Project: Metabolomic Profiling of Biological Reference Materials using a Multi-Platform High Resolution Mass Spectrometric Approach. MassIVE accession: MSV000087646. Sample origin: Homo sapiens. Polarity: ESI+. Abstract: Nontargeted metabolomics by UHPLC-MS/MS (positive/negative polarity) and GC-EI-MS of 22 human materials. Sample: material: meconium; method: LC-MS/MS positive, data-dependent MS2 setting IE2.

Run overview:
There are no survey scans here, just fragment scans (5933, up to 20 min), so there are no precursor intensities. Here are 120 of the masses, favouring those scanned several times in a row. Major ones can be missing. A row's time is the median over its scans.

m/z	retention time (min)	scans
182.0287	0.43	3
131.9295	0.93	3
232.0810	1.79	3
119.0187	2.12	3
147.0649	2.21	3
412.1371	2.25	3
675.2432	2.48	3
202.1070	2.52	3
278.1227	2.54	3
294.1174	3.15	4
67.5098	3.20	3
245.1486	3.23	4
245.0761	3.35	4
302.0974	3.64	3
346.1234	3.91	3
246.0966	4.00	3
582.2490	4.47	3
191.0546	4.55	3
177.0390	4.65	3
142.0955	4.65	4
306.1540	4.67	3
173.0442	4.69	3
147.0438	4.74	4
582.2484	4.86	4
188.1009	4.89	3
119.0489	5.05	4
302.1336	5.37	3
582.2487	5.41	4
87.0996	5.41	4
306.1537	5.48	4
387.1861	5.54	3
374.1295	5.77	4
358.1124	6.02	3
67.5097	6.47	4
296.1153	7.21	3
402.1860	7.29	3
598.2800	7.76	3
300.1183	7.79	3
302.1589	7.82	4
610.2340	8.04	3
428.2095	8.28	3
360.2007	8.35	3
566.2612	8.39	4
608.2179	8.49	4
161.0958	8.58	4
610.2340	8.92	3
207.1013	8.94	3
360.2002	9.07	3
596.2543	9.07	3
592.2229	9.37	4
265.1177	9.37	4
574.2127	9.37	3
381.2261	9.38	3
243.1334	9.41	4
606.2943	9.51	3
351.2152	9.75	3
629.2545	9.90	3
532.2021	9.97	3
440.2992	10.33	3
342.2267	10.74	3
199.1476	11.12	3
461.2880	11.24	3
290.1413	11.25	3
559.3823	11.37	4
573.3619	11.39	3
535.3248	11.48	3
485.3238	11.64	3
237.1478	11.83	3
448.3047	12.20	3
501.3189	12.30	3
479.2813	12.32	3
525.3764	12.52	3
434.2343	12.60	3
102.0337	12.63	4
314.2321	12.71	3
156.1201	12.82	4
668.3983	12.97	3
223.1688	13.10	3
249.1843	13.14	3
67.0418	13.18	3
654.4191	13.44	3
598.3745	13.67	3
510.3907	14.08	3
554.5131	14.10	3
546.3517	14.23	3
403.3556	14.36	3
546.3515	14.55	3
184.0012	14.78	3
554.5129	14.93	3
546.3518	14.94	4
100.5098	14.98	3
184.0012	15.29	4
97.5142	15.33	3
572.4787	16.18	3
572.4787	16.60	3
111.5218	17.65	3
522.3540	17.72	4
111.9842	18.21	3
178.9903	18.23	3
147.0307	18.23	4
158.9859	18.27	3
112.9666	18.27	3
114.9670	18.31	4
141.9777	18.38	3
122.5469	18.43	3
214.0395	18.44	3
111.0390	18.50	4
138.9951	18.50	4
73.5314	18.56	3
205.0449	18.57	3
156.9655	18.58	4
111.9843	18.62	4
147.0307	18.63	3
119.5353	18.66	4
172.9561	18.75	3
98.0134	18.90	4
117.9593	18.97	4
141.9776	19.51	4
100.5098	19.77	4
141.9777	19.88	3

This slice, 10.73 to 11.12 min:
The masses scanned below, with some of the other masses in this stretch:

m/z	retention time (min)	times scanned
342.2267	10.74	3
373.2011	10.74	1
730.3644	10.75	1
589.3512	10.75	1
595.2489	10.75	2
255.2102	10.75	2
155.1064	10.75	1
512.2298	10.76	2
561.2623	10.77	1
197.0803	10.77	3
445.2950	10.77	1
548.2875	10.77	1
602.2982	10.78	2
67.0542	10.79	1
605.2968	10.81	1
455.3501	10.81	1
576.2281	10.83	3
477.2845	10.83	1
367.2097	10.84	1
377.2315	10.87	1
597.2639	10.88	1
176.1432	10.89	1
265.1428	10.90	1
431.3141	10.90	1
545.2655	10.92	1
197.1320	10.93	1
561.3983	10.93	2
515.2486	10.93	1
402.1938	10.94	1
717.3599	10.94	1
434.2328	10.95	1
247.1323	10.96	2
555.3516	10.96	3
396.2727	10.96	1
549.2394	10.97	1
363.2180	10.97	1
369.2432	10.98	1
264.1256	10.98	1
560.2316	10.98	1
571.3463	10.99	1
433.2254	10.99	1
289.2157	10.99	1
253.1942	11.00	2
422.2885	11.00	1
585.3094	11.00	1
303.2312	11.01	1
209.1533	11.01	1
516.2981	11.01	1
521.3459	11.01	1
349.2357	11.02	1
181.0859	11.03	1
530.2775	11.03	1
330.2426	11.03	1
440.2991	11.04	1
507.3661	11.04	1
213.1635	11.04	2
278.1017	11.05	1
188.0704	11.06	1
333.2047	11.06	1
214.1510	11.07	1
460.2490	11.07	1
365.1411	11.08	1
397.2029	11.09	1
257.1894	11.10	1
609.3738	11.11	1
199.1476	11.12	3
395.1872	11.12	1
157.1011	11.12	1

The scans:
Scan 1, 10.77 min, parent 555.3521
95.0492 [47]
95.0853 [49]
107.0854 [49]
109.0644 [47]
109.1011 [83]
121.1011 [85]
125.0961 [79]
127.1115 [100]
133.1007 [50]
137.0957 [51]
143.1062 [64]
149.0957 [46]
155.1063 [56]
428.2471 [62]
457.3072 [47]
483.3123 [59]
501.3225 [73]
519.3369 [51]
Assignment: Likely formula C30H50O9 ([M+H]+, ion C30H51O9+). Estimated probability 0.83. Class: Prenol lipids.
Fragment ions:
- m/z 95.0492 C6H7O+
- m/z 95.0853 C7H11+
- m/z 107.0854 C8H11+
- m/z 109.0644 C7H9O+
- m/z 109.1011 C8H13+
- m/z 121.1011 C9H13+
- m/z 125.0961 C8H13O+
- m/z 127.1115 C8H15O+
- m/z 133.1007 C10H13+
- m/z 137.0957 C9H13O+
- m/z 143.1062 C8H15O2+
- m/z 149.0957 C10H13O+
- m/z 155.1063 C9H15O2+

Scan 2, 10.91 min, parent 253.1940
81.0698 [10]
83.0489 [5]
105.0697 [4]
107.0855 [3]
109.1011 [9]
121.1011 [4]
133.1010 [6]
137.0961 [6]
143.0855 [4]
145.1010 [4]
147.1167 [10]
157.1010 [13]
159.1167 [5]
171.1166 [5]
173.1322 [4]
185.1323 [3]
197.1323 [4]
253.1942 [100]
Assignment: Likely formula C19H28O2 ([M+H-2H2O]+, ion C19H25+). Estimated probability 0.72.
Candidates for C19H28O2 [M+H-2H2O]+, with the chance of each:
- CC12C=CCC1C1C(O)C=C3CC(O)CCC3(C)C1CC2 (in silico) (0.07)
- CC12CCC(O)CC1=CC=C1C2CCC2(C)C(O)CCC12 (0.06)
- CC12CCC=CC1=CC(O)C1C2CCC2(C)C(O)CCC12 (in silico) (0.03)
- other (0.84)
Fragment ions:
- m/z 81.0698 C6H9+
- m/z 105.0697 C8H9+
- m/z 107.0855 C8H11+
- m/z 109.1011 C8H13+
- m/z 121.1011 C9H13+
- m/z 133.1010 C10H13+
- m/z 143.0855 C11H11+
- m/z 145.1010 C11H13+
- m/z 147.1167 C11H15+
- m/z 157.1010 C12H13+ (C7H12 lost)
- m/z 159.1167 C12H15+ (C7H10 lost)
- m/z 171.1166 C13H15+ (C6H10 lost)
- m/z 173.1322 C13H17+ (C6H8 lost)
- m/z 185.1323 C14H17+ (C5H8 lost)
- m/z 197.1323 C15H17+ (C4H8 lost)
- m/z 253.1942 C19H25+ precursor

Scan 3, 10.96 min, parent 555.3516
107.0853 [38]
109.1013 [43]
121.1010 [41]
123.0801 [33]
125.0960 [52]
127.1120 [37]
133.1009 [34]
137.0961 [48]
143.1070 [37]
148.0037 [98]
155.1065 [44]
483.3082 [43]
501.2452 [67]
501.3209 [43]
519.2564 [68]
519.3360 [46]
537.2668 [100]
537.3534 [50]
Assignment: Likely formula C30H50O9 ([M+H]+, ion C30H51O9+). Estimated probability 0.78. Class: Prenol lipids. A better scan would help confirm this.
Fragment ions:
- m/z 107.0853 C8H11+
- m/z 109.1013 C8H13+
- m/z 121.1010 C9H13+
- m/z 123.0801 C8H11O+
- m/z 125.0960 C8H13O+
- m/z 127.1120 C8H15O+
- m/z 133.1009 C10H13+
- m/z 137.0961 C9H13O+
- m/z 143.1070 C8H15O2+
- m/z 155.1065 C9H15O2+
- m/z 483.3082 C30H43O5+
- m/z 501.3209 C30H45O6+ (3 H2O lost)

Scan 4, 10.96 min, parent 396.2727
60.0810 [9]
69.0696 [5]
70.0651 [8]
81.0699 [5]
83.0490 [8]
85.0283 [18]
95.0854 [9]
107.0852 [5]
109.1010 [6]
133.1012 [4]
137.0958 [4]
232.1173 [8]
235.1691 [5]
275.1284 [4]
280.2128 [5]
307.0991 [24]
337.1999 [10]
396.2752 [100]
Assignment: acylcarnitine; CAR 15:3;O; C22H37NO5; [M+H]+. Only the carbons, unsaturation and extra oxygens of the chain are known.
Fragment ions:
- m/z 60.0810 C3H10N+
- m/z 69.0696 C5H9+
- m/z 70.0651 C4H8N+
- m/z 81.0699 C6H9+
- m/z 83.0490 C5H7O+
- m/z 85.0283 C4H5O2+
- m/z 95.0854 C7H11+
- m/z 107.0852 C8H11+
- m/z 109.1010 C8H13+
- m/z 133.1012 C10H13+
- m/z 137.0958 C9H13O+
- m/z 232.1173 C10H18NO5+
- m/z 235.1691 C15H23O2+
- m/z 337.1999 C19H29O5+ (C3H9N lost)
- m/z 396.2752 C22H38NO5+ precursor

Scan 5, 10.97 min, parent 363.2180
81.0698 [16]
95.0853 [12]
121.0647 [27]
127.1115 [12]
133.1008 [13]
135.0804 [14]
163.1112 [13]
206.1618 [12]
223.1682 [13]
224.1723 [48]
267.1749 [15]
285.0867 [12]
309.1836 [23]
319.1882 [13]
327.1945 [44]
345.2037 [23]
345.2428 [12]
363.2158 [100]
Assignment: Small ions: 163.1112 C11H15O+, 135.0804 C9H11O+, 133.1008 C10H13+, 127.1115 C8H15O+, 121.0647 C8H9O+, 95.0853 C7H11+, 81.0698 C6H9+. No confident formula. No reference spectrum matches.

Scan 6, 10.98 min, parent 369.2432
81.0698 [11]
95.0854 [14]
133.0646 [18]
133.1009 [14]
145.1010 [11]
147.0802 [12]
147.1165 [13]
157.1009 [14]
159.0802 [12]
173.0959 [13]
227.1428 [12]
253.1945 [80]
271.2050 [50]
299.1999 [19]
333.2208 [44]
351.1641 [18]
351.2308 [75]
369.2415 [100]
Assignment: Small ions: 157.1009 C12H13+, 147.1165 C11H15+, 145.1010 C11H13+, 133.1009 C10H13+, 95.0854 C7H11+, 81.0698 C6H9+. No confident formula. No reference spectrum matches. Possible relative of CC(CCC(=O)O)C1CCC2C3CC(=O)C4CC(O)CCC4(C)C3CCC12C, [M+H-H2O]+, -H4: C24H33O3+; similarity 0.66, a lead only.

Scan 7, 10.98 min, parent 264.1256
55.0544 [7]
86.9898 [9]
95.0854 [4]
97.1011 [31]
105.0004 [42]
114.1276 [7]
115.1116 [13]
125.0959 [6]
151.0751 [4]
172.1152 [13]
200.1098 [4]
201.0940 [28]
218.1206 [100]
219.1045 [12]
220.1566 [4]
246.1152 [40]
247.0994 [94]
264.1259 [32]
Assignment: Likely formula C11H21NO4S ([M+H]+, ion C11H22NO4S+). Estimated probability 0.99. Class: Carboxylic acids and derivatives.
Candidates for C11H21NO4S [M+H]+, with the chance of each:
- CCCCCCC(SCC(N)C(=O)O)C(=O)O (in silico) (0.18)
- other (0.82)
Fragment ions:
- m/z 55.0544 C4H7+
- m/z 86.9898 C3H3OS+
- m/z 95.0854 C7H11+
- m/z 97.1011 C7H13+
- m/z 105.0004 C3H5O2S+
- m/z 114.1276 C7H16N+
- m/z 115.1116 C7H15O+
- m/z 125.0959 C8H13O+
- m/z 172.1152 C9H18NS+ (C2H4O4 lost)
- m/z 201.0940 C10H17O2S+ (CH5NO2 lost)
- m/z 218.1206 C10H20NO2S+ (CH2O2 lost)
- m/z 219.1045 C10H19O3S+ (CH3NO lost)
- m/z 246.1152 C11H20NO3S+ (H2O lost)
- m/z 247.0994 C11H19O4S+ (NH3 lost)
- m/z 264.1259 C11H22NO4S+ precursor

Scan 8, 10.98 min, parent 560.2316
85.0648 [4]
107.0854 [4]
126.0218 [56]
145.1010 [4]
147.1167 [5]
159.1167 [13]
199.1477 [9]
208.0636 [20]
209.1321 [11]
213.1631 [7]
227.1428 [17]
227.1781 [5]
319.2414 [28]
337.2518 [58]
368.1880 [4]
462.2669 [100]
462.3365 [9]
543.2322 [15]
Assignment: Best ion formula, uncertain: C26H42NO8S2+. Estimated probability 0.52.
Fragment ions:
- m/z 107.0854 C8H11+
- m/z 126.0218 C2H8NO3S+
- m/z 145.1010 C11H13+
- m/z 147.1167 C11H15+
- m/z 159.1167 C12H15+
- m/z 199.1477 C15H19+
- m/z 208.0636 C7H14NO4S+
- m/z 209.1321 C16H17+
- m/z 213.1631 C16H21+
- m/z 227.1428 C16H19O+
- m/z 319.2414 C24H31+
- m/z 337.2518 C24H33O+
- m/z 462.2669 C26H40NO4S+ (H2O4S lost)
- m/z 543.2322 C26H41NO7S2+•

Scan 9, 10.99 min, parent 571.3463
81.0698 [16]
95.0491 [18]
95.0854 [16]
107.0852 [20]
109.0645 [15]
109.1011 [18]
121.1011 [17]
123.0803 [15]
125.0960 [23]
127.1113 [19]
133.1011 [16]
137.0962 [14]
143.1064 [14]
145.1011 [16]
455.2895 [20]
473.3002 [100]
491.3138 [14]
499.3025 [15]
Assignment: Small ions: 145.1011 C11H13+, 143.1064 C8H15O2+, 137.0962 C9H13O+, 133.1011 C10H13+, 127.1113 C8H15O+, 125.0960 C8H13O+, 123.0803 C8H11O+, 121.1011 C9H13+, 109.1011 C8H13+, 109.0645 C7H9O+, 107.0852 C8H11+, 95.0854 C7H11+, 95.0491 C6H7O+, 81.0698 C6H9+. No confident formula. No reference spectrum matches.

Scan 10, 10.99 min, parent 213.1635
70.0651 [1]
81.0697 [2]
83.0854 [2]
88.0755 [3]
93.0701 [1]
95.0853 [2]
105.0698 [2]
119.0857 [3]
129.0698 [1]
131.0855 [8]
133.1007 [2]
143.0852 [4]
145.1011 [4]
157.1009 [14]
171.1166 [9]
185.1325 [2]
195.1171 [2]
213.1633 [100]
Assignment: Mass differences fit C2H4 to 185.1325, C3H6 to 171.1166, C4H8 to 157.1009, C5H8 to 145.1011. Small ions: 171.1166 C13H15+, 157.1009 C12H13+, 145.1011 C11H13+, 143.0852 C11H11+, 133.1007 C10H13+, 131.0855 C10H11+, 129.0698 C10H9+, 119.0857 C9H11+, 105.0698 C8H9+, 95.0853 C7H11+, 93.0701 C7H9+, 83.0854 C6H11+, 81.0697 C6H9+. No confident formula. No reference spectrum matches.

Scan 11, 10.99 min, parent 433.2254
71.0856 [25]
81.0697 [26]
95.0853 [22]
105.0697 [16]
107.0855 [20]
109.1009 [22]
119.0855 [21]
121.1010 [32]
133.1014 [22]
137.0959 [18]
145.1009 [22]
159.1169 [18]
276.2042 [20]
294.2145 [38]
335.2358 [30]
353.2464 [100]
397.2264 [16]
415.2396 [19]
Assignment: Small ions: 159.1169 C12H15+, 145.1009 C11H13+, 137.0959 C9H13O+, 133.1014 C10H13+, 121.1010 C9H13+, 119.0855 C9H11+, 109.1009 C8H13+, 107.0855 C8H11+, 105.0697 C8H9+, 95.0853 C7H11+, 81.0697 C6H9+, 71.0856 C5H11+. No confident formula. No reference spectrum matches.

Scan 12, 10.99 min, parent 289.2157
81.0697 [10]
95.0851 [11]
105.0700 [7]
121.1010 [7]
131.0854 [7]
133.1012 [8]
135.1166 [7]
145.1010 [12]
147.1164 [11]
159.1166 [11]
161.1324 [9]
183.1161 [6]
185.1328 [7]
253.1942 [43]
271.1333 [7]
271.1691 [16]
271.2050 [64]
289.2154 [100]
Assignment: Elutes with scan 2, and together they fit one molecule, C19H28O2, as [M+H-2H2O]+ there and [M+H]+ here. So this ion is probably C19H29O2+.
Fragment ions:
- m/z 81.0697 C6H9+
- m/z 95.0851 C7H11+
- m/z 105.0700 C8H9+
- m/z 121.1010 C9H13+
- m/z 131.0854 C10H11+
- m/z 133.1012 C10H13+
- m/z 135.1166 C10H15+
- m/z 145.1010 C11H13+
- m/z 147.1164 C11H15+
- m/z 159.1166 C12H15+
- m/z 161.1324 C12H17+
- m/z 185.1328 C14H17+
- m/z 253.1942 C19H25+ (2 H2O lost)
- m/z 271.2050 C19H27O+ (H2O lost)
- m/z 289.2154 C19H29O2+ precursor

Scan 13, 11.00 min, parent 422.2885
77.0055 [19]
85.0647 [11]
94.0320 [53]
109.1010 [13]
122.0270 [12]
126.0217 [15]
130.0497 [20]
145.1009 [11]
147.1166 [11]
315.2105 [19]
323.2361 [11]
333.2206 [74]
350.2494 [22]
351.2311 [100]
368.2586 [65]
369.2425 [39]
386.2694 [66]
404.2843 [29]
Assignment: The ion is C24H40NO5+. Estimated probability 0.99. Class: Steroids and steroid derivatives.
Fragment ions:
- m/z 85.0647 C5H9O+
- m/z 109.1010 C8H13+
- m/z 145.1009 C11H13+
- m/z 147.1166 C11H15+
- m/z 323.2361 C23H31O+
- m/z 333.2206 C24H29O+
- m/z 351.2311 C24H31O2+
- m/z 368.2586 C24H34NO2+ (3 H2O lost)
- m/z 369.2425 C24H33O3+ (2 H2O + NH3 lost)
- m/z 386.2694 C24H36NO3+ (2 H2O lost)

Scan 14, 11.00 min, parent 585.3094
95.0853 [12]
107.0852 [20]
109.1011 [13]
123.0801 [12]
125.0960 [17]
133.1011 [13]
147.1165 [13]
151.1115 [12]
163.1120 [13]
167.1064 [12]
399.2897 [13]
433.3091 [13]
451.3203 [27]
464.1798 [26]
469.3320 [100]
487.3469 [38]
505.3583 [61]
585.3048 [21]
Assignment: Small ions: 163.1120 C11H15O+, 151.1115 C10H15O+, 147.1165 C11H15+, 133.1011 C10H13+, 125.0960 C8H13O+, 123.0801 C8H11O+, 109.1011 C8H13+, 107.0852 C8H11+, 95.0853 C7H11+. No confident formula. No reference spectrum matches.

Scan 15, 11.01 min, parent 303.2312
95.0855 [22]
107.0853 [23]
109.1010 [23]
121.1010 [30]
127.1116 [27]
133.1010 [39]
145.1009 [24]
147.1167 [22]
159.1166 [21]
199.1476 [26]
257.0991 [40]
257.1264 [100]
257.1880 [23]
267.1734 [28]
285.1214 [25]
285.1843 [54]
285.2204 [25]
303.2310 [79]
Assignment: The ion is C20H31O2+. Estimated probability 1.00.
Candidates for C20H30O2 [M+H]+, with the chance of each:
- Norethandrolone, CCC1(O)CCC2C3CCC4=CC(=O)CCC4C3CCC21C (0.10)
- Mibolerone, CC1CC2=CC(=O)CCC2C2CCC3(C)C(CCC3(C)O)C12 (0.06)
- other (0.84)
Fragment ions:
- m/z 95.0855 C7H11+
- m/z 107.0853 C8H11+
- m/z 109.1010 C8H13+
- m/z 121.1010 C9H13+
- m/z 127.1116 C8H15O+
- m/z 133.1010 C10H13+
- m/z 145.1009 C11H13+
- m/z 147.1167 C11H15+
- m/z 159.1166 C12H15+
- m/z 199.1476 C15H19+
- m/z 285.2204 C20H29O+ (H2O lost)
- m/z 303.2310 C20H31O2+ precursor

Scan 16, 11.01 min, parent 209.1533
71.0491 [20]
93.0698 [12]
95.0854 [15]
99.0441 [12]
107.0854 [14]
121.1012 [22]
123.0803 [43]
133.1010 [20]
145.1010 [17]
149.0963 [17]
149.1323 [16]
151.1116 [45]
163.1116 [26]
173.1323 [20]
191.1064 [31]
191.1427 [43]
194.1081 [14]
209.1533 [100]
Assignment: The ion is C13H21O2+. Estimated probability 1.00.
Fragment ions:
- m/z 71.0491 C4H7O+
- m/z 93.0698 C7H9+
- m/z 95.0854 C7H11+
- m/z 99.0441 C5H7O2+
- m/z 107.0854 C8H11+
- m/z 121.1012 C9H13+ (C4H8O2 lost)
- m/z 123.0803 C8H11O+ (C5H10O lost)
- m/z 133.1010 C10H13+ (C3H8O2 lost)
- m/z 145.1010 C11H13+
- m/z 149.0963 C10H13O+ (C3H8O lost)
- m/z 149.1323 C11H17+ (C2H4O2 lost)
- m/z 151.1116 C10H15O+ (C3H6O lost)
- m/z 163.1116 C11H15O+ (C2H6O lost)
- m/z 173.1323 C13H17+ (2 H2O lost)
- m/z 191.1427 C13H19O+ (H2O lost)
- m/z 209.1533 C13H21O2+ precursor

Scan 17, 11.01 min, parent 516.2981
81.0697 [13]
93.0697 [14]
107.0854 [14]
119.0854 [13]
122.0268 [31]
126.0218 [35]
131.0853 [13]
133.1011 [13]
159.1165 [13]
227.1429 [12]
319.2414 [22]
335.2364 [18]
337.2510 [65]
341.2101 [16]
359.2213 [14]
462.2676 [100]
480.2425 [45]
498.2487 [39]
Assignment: Taurocholic acid, CC(CCC(=O)NCCS(=O)(=O)O)C1CCC2C3C(O)CC4CC(O)CCC4(C)C3CC(O)C12C or a close isomer (C26H45NO7S, [M+H]+). Estimated probability 0.93. Class: Steroids and steroid derivatives.
Candidates for C26H45NO7S [M+H]+, with the chance of each:
- Taurocholic acid, CC(CCC(=O)NCCS(=O)(=O)O)C1CCC2C3C(O)CC4CC(O)CCC4(C)C3CC(O)C12C (0.46)
- CC(CCC(=O)NCCS(=O)(=O)O)C1CCC2C3(O)CCC4CC(O)CCC4(C)C3CC(O)C12C (0.14)
- taurohyocholic acid, CC(CCC(=O)NCCS(=O)(=O)O)C1CCC2C3C(O)C(O)C4CC(O)CCC4(C)C3CCC12C (0.10)
- other (0.30)
Fragment ions:
- m/z 81.0697 C6H9+
- m/z 93.0697 C7H9+
- m/z 107.0854 C8H11+
- m/z 119.0854 C9H11+
- m/z 122.0268 C3H8NO2S+
- m/z 126.0218 C2H8NO3S+
- m/z 131.0853 C10H11+
- m/z 133.1011 C10H13+
- m/z 159.1165 C12H15+
- m/z 227.1429 C16H19O+
- m/z 319.2414 C24H31+
- m/z 335.2364 C24H31O+
- m/z 337.2510 C24H33O+
- m/z 462.2676 C26H40NO4S+ (3 H2O lost)

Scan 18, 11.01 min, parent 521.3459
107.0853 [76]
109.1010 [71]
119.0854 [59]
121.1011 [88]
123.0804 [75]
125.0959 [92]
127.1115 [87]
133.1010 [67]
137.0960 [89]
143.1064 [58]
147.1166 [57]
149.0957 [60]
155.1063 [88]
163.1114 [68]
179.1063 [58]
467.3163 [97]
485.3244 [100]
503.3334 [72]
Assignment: The ion is C30H49O7+. Estimated probability 1.00. Class: Prenol lipids.
Fragment ions:
- m/z 107.0853 C8H11+
- m/z 109.1010 C8H13+
- m/z 119.0854 C9H11+
- m/z 121.1011 C9H13+
- m/z 123.0804 C8H11O+
- m/z 125.0959 C8H13O+
- m/z 127.1115 C8H15O+
- m/z 133.1010 C10H13+
- m/z 137.0960 C9H13O+
- m/z 143.1064 C8H15O2+
- m/z 147.1166 C11H15+
- m/z 149.0957 C10H13O+
- m/z 155.1063 C9H15O2+
- m/z 163.1114 C11H15O+
- m/z 179.1063 C11H15O2+
- m/z 467.3163 C30H43O4+ (3 H2O lost)
- m/z 485.3244 C30H45O5+ (2 H2O lost)

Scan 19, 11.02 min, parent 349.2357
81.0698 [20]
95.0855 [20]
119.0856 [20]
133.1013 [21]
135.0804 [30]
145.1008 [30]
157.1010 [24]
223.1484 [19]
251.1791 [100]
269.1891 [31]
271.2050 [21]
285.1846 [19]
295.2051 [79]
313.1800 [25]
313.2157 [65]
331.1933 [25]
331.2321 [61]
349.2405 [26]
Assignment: Likely formula C21H32O4 ([M+H]+, ion C21H33O4+). Estimated probability 0.92. Class: Steroids and steroid derivatives.
Candidates for C21H32O4 [M+H]+, with the chance of each:
- 20beta-dihydrocorticosterone, CC12CCC(=O)C=C1CCC1C2C(O)CC2(C)C(C(O)CO)CCC12 (0.30)
- CC12CCC3C(CCC4=CC(=O)CC(O)C43C)C1CCC2C(O)CO (0.05)
- other (0.65)
Fragment ions:
- m/z 81.0698 C6H9+
- m/z 95.0855 C7H11+
- m/z 119.0856 C9H11+
- m/z 133.1013 C10H13+
- m/z 135.0804 C9H11O+
- m/z 145.1008 C11H13+
- m/z 157.1010 C12H13+
- m/z 251.1791 C19H23+
- m/z 269.1891 C19H25O+
- m/z 271.2050 C19H27O+ (C2H6O3 lost)
- m/z 285.1846 C19H25O2+
- m/z 295.2051 C21H27O+ (3 H2O lost)
- m/z 313.2157 C21H29O2+ (2 H2O lost)
- m/z 349.2405 C21H33O4+ precursor

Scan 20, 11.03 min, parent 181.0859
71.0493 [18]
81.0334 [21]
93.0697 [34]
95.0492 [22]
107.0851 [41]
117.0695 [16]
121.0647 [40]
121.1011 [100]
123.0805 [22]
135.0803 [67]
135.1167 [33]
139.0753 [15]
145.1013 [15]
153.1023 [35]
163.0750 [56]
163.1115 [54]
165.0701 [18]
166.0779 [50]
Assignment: Mass differences fit H2O to 163.0750, CH2O2 to 135.0803, C2H4O2 to 121.0647, C2H2O3 to 107.0851. Small ions: 135.0803 C9H11O+, 123.0805 C8H11O+, 121.1011 C9H13+, 121.0647 C8H9O+, 117.0695 C9H9+, 107.0851 C8H11+, 95.0492 C6H7O+, 93.0697 C7H9+, 81.0334 C5H5O+, 71.0493 C4H7O+. No confident formula. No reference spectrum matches.

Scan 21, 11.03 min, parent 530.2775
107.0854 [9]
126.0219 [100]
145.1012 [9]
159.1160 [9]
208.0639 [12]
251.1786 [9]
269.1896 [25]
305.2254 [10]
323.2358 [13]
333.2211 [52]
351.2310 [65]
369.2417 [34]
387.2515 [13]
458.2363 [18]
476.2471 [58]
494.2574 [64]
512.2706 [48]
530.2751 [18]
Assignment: Likely formula C26H43NO8S ([M+H]+, ion C26H44NO8S+). Estimated probability 0.93. Class: Steroids and steroid derivatives.
Candidates for C26H43NO8S [M+H]+, with the chance of each:
- CC(C=CC(=O)NCCS(=O)(=O)O)C1CCC2C3C(O)C(O)C4CC(O)CCC4(C)C3CC(O)C12C (0.27)
- CC(C=CC(=O)NCCS(=O)(=O)O)C1CCC2C3C(O)C(O)C4CC(O)C(O)CC4(C)C3CCC12C (in silico) (0.03)
- other (0.70)
Fragment ions:
- m/z 107.0854 C8H11+
- m/z 126.0219 C2H8NO3S+
- m/z 145.1012 C11H13+
- m/z 159.1160 C12H15+
- m/z 208.0639 C7H14NO4S+
- m/z 251.1786 C19H23+
- m/z 269.1896 C19H25O+
- m/z 305.2254 C23H29+
- m/z 323.2358 C23H31O+
- m/z 333.2211 C24H29O+
- m/z 351.2310 C24H31O2+
- m/z 369.2417 C24H33O3+
- m/z 387.2515 C24H35O4+
- m/z 458.2363 C26H36NO4S+
- m/z 476.2471 C26H38NO5S+ (3 H2O lost)
- m/z 494.2574 C26H40NO6S+ (2 H2O lost)
- m/z 530.2751 C26H44NO8S+ precursor

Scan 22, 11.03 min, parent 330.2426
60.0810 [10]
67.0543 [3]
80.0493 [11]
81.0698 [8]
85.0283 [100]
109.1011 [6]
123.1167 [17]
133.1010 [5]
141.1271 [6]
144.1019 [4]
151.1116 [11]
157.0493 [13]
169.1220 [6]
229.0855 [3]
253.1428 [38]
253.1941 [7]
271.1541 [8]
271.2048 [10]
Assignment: Best ion formula, uncertain: C21H32NO2+. Estimated probability 0.70.
Fragment ions:
- m/z 60.0810 C3H10N+
- m/z 80.0493 C5H6N+
- m/z 81.0698 C6H9+
- m/z 85.0283 C4H5O2+
- m/z 109.1011 C8H13+
- m/z 123.1167 C9H15+
- m/z 133.1010 C10H13+
- m/z 141.1271 C9H17O+
- m/z 144.1019 C7H14NO2+
- m/z 151.1116 C10H15O+
- m/z 169.1220 C10H17O2+
- m/z 253.1941 C19H25+ (C2H7NO2 lost)
- m/z 271.2048 C19H27O+ (C2H5NO lost)

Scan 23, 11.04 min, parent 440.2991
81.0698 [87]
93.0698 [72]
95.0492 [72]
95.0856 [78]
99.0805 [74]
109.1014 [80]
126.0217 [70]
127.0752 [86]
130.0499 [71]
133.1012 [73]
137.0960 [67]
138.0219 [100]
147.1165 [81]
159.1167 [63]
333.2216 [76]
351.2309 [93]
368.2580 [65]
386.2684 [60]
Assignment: Best ion formula, uncertain: C24H42NO6+. Another ion of the same compound would help confirm this. Estimated probability 0.84.
Fragment ions:
- m/z 81.0698 C6H9+
- m/z 93.0698 C7H9+
- m/z 95.0492 C6H7O+
- m/z 95.0856 C7H11+
- m/z 99.0805 C6H11O+
- m/z 109.1014 C8H13+
- m/z 127.0752 C7H11O2+
- m/z 130.0499 C5H8NO3+
- m/z 133.1012 C10H13+
- m/z 137.0960 C9H13O+
- m/z 147.1165 C11H15+
- m/z 159.1167 C12H15+
- m/z 351.2309 C24H31O2+
- m/z 368.2580 C24H34NO2+
- m/z 386.2684 C24H36NO3+ (3 H2O lost)

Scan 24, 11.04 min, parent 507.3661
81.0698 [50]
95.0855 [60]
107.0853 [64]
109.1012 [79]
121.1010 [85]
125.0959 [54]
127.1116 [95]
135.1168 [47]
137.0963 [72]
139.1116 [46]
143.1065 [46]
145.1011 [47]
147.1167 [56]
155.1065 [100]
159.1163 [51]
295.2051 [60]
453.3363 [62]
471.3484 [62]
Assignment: Likely formula C30H50O6 ([M+H]+, ion C30H51O6+). Estimated probability 0.80. Class: Prenol lipids.
Fragment ions:
- m/z 81.0698 C6H9+
- m/z 95.0855 C7H11+
- m/z 107.0853 C8H11+
- m/z 109.1012 C8H13+
- m/z 121.1010 C9H13+
- m/z 125.0959 C8H13O+
- m/z 127.1116 C8H15O+
- m/z 135.1168 C10H15+
- m/z 137.0963 C9H13O+
- m/z 139.1116 C9H15O+
- m/z 143.1065 C8H15O2+
- m/z 145.1011 C11H13+
- m/z 147.1167 C11H15+
- m/z 155.1065 C9H15O2+
- m/z 159.1163 C12H15+
- m/z 453.3363 C30H45O3+ (3 H2O lost)

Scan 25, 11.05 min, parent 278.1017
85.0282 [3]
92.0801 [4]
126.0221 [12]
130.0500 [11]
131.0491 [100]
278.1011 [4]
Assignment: [M+H]+ of C14H15NO5; best candidate, uncertain: 2-[[(E)-3-phenylprop-2-enoyl]amino]pentanedioic acid, O=C(O)CCC(NC(=O)C=Cc1ccccc1)C(=O)O. Estimated probability 0.56. Class: Carboxylic acids and derivatives.
Candidates for C14H15NO5 [M+H]+, with the chance of each:
- 2-[[(E)-3-phenylprop-2-enoyl]amino]pentanedioic acid, O=C(O)CCC(NC(=O)C=Cc1ccccc1)C(=O)O (0.56)
- 2-[(4-ethenylbenzoyl)amino]pentanedioic acid, C=Cc1ccc(C(=O)NC(CCC(=O)O)C(=O)O)cc1 (0.16)
- other (0.28)
Fragment ions:
- m/z 130.0500 C5H8NO3+
- m/z 131.0491 C9H7O+
- m/z 278.1011 C14H16NO5+ precursor

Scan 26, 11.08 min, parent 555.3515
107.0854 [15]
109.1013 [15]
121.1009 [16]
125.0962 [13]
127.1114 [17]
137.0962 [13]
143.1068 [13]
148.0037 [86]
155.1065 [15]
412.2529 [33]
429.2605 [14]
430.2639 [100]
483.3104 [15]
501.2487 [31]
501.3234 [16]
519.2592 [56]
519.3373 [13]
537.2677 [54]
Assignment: Small ions: 155.1065 C9H15O2+, 143.1068 C8H15O2+, 137.0962 C9H13O+, 127.1114 C8H15O+, 125.0962 C8H13O+, 121.1009 C9H13+, 109.1013 C8H13+, 107.0854 C8H11+. No confident formula. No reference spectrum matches.

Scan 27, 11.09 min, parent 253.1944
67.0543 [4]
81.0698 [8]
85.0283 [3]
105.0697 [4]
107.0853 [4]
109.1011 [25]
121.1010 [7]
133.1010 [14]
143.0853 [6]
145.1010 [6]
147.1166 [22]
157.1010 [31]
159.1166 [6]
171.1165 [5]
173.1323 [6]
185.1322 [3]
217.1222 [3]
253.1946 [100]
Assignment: Likely formula C19H28O2 ([M+H-2H2O]+, ion C19H25+). Estimated probability 0.73.
Candidates for C19H28O2 [M+H-2H2O]+, with the chance of each:
- CC12C=CCC1C1C(O)C=C3CC(O)CCC3(C)C1CC2 (in silico) (0.07)
- CC12CCC(O)CC1=CC=C1C2CCC2(C)C(O)CCC12 (0.06)
- CC12CCC=CC1=CC(O)C1C2CCC2(C)C(O)CCC12 (in silico) (0.03)
- other (0.84)
Fragment ions:
- m/z 67.0543 C5H7+
- m/z 81.0698 C6H9+
- m/z 105.0697 C8H9+
- m/z 107.0853 C8H11+
- m/z 109.1011 C8H13+
- m/z 121.1010 C9H13+
- m/z 133.1010 C10H13+
- m/z 143.0853 C11H11+
- m/z 145.1010 C11H13+
- m/z 147.1166 C11H15+
- m/z 157.1010 C12H13+ (C7H12 lost)
- m/z 159.1166 C12H15+ (C7H10 lost)
- m/z 171.1165 C13H15+ (C6H10 lost)
- m/z 173.1323 C13H17+ (C6H8 lost)
- m/z 185.1322 C14H17+ (C5H8 lost)
- m/z 253.1946 C19H25+ precursor

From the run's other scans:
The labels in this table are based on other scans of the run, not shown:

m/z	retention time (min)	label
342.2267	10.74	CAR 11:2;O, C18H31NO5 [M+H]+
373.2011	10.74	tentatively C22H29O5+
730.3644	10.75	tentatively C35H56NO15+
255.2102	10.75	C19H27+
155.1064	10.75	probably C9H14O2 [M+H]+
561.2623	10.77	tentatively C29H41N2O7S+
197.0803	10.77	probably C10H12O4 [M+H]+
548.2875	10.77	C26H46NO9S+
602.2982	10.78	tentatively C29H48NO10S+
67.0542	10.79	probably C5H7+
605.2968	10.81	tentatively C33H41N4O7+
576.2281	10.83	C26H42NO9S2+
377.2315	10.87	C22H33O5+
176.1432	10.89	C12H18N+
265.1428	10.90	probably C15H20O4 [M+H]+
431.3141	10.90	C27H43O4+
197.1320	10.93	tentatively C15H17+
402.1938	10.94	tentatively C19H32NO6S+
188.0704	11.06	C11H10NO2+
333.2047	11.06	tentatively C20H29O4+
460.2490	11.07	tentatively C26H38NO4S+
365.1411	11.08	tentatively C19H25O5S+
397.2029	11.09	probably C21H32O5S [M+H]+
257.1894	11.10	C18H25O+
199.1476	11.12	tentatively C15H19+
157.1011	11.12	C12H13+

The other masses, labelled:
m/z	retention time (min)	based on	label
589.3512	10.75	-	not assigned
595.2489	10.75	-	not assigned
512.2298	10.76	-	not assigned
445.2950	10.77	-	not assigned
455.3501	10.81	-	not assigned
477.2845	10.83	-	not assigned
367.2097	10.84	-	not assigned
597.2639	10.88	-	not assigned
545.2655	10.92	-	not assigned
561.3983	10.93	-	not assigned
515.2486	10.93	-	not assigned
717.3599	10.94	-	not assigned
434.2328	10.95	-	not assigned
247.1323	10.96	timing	probably [M+H-H2O]+ of the molecule that gives 265.1428 (C15H20O4)
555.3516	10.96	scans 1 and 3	probably C30H50O9 [M+H]+
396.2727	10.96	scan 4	CAR 15:3;O, C22H37NO5 [M+H]+
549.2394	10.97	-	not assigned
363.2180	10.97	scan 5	not assigned
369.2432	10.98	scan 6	not assigned
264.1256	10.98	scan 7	probably C11H21NO4S [M+H]+
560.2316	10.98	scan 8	tentatively C26H42NO8S2+
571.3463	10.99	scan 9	not assigned
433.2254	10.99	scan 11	not assigned
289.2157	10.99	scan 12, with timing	probably [M+H]+ of the molecule that gives 253.1942 (C19H28O2)
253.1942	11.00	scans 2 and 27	probably C19H28O2 [M+H-2H2O]+
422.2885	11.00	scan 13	C24H40NO5+
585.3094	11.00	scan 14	not assigned
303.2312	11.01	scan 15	C20H31O2+
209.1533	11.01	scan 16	C13H21O2+
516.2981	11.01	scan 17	Taurocholic acid or an isomer, C26H45NO7S [M+H]+
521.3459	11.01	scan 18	C30H49O7+
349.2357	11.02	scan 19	probably C21H32O4 [M+H]+
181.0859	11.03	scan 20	not assigned
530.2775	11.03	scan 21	probably C26H43NO8S [M+H]+
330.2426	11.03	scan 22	tentatively C21H32NO2+
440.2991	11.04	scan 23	tentatively C24H42NO6+
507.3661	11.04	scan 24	probably C30H50O6 [M+H]+
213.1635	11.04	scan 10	not assigned
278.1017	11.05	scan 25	tentatively 2-[[(E)-3-phenylprop-2-enoyl]amino]pentanedioic acid, C14H15NO5 [M+H]+
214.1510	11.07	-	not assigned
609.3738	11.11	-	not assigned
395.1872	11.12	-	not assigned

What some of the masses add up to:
- At 10.90 min, 2 masses probably come from one molecule, C15H20O4: 265.1428 [M+H]+ and 247.1323 [M+H-H2O]+.
- At 11.00 min, 2 masses probably come from one molecule, C19H28O2: 253.1942 [M+H-2H2O]+ and 289.2157 [M+H]+.